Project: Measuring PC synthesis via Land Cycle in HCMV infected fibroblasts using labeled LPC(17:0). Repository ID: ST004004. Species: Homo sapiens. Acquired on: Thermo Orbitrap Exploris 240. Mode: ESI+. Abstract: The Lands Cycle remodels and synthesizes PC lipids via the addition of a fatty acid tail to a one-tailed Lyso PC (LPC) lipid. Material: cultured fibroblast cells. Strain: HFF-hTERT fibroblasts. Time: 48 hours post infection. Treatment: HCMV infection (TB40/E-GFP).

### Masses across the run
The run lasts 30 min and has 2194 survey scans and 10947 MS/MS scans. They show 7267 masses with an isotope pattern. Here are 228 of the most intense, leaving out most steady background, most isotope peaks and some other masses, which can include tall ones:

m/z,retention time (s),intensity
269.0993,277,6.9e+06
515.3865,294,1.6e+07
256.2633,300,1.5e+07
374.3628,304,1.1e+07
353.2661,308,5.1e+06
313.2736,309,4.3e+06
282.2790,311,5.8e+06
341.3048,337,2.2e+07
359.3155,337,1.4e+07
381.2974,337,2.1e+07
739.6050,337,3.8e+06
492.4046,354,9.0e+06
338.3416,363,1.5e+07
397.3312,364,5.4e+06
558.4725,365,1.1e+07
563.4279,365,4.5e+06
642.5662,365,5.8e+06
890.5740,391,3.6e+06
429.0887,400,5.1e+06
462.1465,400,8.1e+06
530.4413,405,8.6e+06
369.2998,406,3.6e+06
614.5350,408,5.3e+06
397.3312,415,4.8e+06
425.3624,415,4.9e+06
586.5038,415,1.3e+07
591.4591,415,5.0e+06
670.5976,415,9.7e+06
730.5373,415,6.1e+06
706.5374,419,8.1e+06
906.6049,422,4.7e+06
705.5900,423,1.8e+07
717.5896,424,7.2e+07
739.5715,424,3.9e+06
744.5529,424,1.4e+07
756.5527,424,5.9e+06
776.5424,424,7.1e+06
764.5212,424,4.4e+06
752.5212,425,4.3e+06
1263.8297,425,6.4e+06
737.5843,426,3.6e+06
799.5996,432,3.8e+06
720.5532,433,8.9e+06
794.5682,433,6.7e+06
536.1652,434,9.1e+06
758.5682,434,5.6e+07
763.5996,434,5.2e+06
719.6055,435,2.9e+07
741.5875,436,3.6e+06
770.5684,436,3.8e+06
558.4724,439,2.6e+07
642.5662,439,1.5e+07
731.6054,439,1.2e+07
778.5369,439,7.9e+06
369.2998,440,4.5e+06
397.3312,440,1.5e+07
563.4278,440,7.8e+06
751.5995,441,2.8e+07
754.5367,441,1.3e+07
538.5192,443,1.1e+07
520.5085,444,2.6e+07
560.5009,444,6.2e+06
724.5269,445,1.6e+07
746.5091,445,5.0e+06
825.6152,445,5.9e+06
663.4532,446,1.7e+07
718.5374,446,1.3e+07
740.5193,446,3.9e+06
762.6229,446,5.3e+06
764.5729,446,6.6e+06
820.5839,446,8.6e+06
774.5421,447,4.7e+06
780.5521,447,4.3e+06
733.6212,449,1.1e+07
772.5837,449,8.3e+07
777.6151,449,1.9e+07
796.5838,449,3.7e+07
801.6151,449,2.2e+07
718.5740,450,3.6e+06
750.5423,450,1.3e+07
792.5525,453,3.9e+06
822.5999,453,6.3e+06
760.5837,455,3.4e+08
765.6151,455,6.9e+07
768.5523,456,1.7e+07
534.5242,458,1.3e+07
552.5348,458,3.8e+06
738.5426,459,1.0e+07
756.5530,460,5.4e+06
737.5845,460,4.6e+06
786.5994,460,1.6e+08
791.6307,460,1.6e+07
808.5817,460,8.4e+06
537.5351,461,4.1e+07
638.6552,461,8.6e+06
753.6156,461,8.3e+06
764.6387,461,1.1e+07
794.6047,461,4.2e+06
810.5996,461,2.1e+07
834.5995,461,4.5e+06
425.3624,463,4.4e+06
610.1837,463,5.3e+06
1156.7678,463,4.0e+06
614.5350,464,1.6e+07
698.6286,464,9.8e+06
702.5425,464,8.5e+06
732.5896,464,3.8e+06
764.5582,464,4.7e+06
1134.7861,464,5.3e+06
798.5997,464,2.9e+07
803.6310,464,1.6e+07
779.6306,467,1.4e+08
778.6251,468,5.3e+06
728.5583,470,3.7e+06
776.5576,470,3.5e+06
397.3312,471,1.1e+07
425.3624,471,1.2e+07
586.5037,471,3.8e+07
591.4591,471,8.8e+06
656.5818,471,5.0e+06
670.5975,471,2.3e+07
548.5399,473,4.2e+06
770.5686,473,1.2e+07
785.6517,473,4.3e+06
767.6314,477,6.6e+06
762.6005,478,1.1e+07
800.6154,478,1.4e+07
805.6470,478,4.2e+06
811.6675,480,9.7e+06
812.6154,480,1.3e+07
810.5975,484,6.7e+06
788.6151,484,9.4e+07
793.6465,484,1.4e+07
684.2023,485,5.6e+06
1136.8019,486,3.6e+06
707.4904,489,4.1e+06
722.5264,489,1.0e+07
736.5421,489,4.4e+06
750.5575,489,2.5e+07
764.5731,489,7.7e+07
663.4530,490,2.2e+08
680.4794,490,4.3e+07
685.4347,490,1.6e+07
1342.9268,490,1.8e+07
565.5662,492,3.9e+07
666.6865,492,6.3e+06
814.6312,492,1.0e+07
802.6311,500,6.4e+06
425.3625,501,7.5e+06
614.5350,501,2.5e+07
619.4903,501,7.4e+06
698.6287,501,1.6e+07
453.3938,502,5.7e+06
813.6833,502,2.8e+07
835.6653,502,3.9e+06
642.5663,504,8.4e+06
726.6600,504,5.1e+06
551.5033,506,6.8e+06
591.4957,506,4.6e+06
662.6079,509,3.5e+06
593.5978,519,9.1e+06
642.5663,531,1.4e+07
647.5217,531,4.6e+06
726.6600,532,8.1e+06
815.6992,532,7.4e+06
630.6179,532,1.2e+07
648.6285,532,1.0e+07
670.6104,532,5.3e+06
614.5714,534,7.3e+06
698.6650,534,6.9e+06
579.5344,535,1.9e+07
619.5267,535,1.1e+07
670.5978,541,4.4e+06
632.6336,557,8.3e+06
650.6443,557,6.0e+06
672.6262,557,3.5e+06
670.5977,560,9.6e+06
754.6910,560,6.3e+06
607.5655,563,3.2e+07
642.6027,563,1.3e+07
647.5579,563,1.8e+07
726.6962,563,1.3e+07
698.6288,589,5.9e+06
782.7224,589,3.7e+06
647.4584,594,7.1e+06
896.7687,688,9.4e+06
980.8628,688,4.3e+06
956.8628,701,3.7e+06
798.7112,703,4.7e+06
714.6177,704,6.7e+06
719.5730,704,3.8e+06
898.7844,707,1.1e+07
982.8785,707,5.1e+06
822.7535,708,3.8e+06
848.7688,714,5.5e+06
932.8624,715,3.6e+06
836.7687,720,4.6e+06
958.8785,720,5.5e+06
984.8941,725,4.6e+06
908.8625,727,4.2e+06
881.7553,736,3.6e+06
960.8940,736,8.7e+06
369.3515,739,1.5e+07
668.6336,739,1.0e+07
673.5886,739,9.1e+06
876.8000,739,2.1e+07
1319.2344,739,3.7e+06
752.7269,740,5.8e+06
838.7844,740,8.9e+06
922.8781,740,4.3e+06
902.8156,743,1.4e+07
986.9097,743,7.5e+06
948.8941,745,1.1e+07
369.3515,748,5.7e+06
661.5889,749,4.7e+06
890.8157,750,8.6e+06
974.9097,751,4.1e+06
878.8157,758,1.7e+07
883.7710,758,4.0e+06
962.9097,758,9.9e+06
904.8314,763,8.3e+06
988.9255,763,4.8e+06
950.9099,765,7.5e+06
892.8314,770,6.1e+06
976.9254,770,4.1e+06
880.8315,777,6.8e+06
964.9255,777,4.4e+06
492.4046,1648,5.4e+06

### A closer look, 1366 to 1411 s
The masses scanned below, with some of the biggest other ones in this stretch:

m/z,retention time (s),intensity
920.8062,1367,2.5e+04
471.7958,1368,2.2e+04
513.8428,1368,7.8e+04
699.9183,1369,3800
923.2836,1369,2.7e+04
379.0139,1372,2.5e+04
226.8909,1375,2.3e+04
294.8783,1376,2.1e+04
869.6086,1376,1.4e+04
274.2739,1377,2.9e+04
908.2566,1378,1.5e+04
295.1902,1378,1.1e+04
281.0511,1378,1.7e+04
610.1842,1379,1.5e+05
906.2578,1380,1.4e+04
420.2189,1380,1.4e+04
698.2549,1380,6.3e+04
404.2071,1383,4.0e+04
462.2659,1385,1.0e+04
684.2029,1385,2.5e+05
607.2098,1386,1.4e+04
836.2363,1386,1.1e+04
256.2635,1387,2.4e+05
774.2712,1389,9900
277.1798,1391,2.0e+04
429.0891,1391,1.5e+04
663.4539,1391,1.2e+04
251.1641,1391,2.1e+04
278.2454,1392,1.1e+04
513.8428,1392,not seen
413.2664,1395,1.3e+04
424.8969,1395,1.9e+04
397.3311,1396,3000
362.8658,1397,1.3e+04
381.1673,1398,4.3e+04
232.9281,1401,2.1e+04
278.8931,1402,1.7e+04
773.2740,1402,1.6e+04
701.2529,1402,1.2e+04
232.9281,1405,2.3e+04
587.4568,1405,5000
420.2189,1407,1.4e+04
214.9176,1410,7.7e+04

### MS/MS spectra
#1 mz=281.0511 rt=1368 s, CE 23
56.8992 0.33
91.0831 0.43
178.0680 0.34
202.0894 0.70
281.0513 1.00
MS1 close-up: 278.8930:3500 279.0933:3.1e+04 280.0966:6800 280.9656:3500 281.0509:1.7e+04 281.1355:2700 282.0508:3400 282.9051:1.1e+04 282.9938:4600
Ion formula probably C20H10P+. May be an in-source fragment. Much of the strong signal is not assigned to this ion.

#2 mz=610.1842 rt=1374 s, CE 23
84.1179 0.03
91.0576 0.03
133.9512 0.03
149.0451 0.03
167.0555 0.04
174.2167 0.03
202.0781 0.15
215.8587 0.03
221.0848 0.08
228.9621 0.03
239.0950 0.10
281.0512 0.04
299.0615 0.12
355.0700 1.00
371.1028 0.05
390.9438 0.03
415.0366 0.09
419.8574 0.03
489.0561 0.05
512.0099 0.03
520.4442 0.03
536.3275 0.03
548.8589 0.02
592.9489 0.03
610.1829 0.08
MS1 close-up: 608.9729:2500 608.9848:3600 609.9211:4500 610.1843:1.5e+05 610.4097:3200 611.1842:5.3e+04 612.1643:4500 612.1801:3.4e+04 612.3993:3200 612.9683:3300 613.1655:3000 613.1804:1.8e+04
Reads as siloxane background ion. Confidence 0.95.

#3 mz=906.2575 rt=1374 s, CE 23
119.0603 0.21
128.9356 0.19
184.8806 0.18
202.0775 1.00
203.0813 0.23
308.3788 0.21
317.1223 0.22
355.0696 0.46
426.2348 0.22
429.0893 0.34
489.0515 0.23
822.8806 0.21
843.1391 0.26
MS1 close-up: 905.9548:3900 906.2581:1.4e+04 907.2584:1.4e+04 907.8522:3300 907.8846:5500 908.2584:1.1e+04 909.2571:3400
Reads as siloxane background ion. This scan alone may not settle the call. Confidence 0.93.

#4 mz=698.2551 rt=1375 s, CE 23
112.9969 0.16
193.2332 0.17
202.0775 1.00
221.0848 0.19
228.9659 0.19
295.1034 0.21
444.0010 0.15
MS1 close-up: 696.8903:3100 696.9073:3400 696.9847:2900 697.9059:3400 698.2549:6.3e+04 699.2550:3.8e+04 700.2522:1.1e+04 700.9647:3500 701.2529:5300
Reads as siloxane background ion. This scan alone may not settle the call. Confidence 0.93.

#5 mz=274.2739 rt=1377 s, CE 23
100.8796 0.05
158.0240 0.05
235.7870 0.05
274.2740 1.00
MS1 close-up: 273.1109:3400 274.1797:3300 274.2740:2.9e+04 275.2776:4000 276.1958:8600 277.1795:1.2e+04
Ion formula probably C16H36NO2+.

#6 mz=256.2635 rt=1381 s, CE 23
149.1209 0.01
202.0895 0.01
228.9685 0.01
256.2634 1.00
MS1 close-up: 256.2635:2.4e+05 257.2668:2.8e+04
Ion formula probably C16H34NO+.

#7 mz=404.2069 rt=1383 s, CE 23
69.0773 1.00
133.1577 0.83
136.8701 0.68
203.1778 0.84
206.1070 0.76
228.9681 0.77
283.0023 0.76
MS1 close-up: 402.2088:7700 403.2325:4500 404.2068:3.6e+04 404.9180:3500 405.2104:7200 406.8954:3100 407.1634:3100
Ion formula probably C22H30NO6+. This scan alone may not settle the call. Much of the strong signal is not assigned to this ion.

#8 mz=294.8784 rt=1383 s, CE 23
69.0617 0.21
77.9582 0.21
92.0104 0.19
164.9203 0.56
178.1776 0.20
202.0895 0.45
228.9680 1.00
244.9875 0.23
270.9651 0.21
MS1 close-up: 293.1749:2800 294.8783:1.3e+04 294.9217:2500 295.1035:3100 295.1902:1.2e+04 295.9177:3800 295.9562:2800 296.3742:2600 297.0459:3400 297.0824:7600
Reads as inorganic or metal-containing ion. Confidence 0.65. The spectrum may be mixed.

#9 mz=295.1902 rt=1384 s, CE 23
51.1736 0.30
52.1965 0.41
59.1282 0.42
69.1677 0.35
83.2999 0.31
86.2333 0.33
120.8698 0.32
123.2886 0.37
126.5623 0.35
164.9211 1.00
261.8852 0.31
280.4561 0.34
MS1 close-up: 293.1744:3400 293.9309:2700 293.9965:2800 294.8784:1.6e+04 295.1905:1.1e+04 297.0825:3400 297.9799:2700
Ion formula probably C17H27O4+. Much of the strong signal is not assigned to this ion. The spectrum may be mixed.

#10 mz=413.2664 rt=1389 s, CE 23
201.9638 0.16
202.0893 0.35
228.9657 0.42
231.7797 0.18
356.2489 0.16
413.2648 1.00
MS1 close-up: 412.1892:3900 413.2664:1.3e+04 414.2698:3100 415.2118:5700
Ion formula probably C24H38NaO4+. This scan alone may not settle the call. Much of the strong signal is not assigned to this ion.

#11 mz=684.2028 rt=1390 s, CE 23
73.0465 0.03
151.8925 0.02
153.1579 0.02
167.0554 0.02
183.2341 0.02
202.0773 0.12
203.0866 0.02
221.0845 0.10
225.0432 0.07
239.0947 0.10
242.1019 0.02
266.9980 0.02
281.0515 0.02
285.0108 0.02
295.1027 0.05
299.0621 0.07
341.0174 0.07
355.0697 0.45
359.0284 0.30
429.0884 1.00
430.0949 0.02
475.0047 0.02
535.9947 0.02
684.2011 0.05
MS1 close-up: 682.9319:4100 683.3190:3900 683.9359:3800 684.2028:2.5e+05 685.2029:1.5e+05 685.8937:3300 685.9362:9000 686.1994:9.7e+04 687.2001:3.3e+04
Reads as siloxane background ion. Confidence 0.95.

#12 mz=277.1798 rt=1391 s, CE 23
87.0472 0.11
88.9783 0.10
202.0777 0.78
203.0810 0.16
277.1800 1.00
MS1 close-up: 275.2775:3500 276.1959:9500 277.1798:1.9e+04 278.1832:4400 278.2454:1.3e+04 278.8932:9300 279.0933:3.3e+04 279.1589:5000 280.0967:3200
Ion formula probably C17H25O3+. This scan alone may not settle the call. Much of the strong signal is not assigned to this ion.

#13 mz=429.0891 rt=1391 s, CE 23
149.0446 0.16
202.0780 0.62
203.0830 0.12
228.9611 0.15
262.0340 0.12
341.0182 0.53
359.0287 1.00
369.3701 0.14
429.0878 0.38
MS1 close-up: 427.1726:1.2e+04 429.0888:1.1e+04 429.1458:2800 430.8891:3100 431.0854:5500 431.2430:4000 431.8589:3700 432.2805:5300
Reads as siloxane background ion. Confidence 0.95.

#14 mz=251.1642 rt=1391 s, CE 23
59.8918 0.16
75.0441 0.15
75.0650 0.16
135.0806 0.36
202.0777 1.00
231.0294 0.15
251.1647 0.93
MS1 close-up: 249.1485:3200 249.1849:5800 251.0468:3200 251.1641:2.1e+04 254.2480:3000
Ion formula probably C15H23O3+. This scan alone may not settle the call.

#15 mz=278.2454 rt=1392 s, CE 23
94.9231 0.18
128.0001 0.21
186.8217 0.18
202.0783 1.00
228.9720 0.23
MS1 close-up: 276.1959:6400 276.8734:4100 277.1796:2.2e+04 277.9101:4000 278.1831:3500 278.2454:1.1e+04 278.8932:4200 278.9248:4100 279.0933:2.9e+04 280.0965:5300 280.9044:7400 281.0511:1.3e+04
Ion formula probably C16H33NNaO+. Another ion of the same compound would help confirm this. Much of the strong signal is not assigned to this ion. The spectrum may be mixed.

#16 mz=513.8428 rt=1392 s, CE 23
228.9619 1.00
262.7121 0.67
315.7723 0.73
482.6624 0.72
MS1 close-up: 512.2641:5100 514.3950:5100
Reads as inorganic or metal-containing ion. Confidence 0.65.

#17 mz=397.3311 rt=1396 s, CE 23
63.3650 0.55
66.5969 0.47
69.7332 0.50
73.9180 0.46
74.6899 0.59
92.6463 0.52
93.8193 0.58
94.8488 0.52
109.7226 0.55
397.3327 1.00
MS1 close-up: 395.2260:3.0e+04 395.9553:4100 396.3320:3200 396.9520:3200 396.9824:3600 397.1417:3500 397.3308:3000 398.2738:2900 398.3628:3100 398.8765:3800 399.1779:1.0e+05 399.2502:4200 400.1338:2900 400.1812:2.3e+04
Ion formula probably C24H45O4+. This scan alone may not settle the call. Much of the strong signal is not assigned to this ion. The spectrum may be mixed.

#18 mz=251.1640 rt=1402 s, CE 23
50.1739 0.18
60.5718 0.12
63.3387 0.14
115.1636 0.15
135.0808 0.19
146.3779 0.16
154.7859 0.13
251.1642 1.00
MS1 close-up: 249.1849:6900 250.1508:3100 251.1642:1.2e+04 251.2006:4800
Ion formula C15H23O3+; adduct and structure open. This scan alone may not settle the call.

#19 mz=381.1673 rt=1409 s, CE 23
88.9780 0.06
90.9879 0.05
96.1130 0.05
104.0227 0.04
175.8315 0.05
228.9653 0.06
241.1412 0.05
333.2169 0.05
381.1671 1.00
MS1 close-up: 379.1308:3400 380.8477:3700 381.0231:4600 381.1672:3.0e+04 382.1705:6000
Ion formula probably C21H26NaO5+.

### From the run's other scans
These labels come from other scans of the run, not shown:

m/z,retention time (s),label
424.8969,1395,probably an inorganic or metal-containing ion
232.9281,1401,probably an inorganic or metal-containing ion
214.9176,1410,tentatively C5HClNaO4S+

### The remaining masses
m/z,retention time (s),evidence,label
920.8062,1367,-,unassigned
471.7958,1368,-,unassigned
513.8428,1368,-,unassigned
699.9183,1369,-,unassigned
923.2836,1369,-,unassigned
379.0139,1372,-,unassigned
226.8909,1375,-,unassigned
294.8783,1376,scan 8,probably an inorganic or metal-containing ion
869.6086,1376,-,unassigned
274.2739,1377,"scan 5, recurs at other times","tentatively C16H36NO2+ (perhaps background, or a peak's tail)"
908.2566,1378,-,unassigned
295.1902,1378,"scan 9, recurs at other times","tentatively C17H27O4+ (the spectrum may be mixed) (perhaps background, or a peak's tail)"
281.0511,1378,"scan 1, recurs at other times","tentatively C20H10P+ (the spectrum may be mixed) (perhaps background, or a peak's tail)"
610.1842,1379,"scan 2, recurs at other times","probably a siloxane background ion (perhaps background, or a peak's tail)"
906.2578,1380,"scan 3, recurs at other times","probably a siloxane background ion (perhaps background, or a peak's tail)"
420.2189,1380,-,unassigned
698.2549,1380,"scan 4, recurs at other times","probably a siloxane background ion (perhaps background, or a peak's tail)"
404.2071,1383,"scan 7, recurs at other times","tentatively C22H30NO6+ (the spectrum may be mixed) (perhaps background, or a peak's tail)"
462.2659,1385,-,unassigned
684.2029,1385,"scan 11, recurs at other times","probably a siloxane background ion (perhaps background, or a peak's tail)"
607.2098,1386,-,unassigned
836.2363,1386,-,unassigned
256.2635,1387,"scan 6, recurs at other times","tentatively C16H34NO+ (perhaps background, or a peak's tail)"
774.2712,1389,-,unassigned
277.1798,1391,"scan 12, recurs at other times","tentatively C17H25O3+ (the spectrum may be mixed) (perhaps background, or a peak's tail)"
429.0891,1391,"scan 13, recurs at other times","probably a siloxane background ion (perhaps background, or a peak's tail)"
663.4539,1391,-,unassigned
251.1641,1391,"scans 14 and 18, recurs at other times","tentatively C15H23O3+ (perhaps background, or a peak's tail)"
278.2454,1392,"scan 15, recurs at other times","tentatively C16H33NNaO+ (the spectrum may be mixed) (perhaps background, or a peak's tail)"
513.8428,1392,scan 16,"probably an inorganic or metal-containing ion (not in the survey scan, so doubtful)"
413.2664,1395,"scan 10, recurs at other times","tentatively C24H38NaO4+ (the spectrum may be mixed) (perhaps background, or a peak's tail)"
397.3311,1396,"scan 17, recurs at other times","tentatively C24H45O4+ (the spectrum may be mixed) (perhaps background, or a peak's tail)"
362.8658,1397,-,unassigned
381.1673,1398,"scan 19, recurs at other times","tentatively C21H26NaO5+ (perhaps background, or a peak's tail)"
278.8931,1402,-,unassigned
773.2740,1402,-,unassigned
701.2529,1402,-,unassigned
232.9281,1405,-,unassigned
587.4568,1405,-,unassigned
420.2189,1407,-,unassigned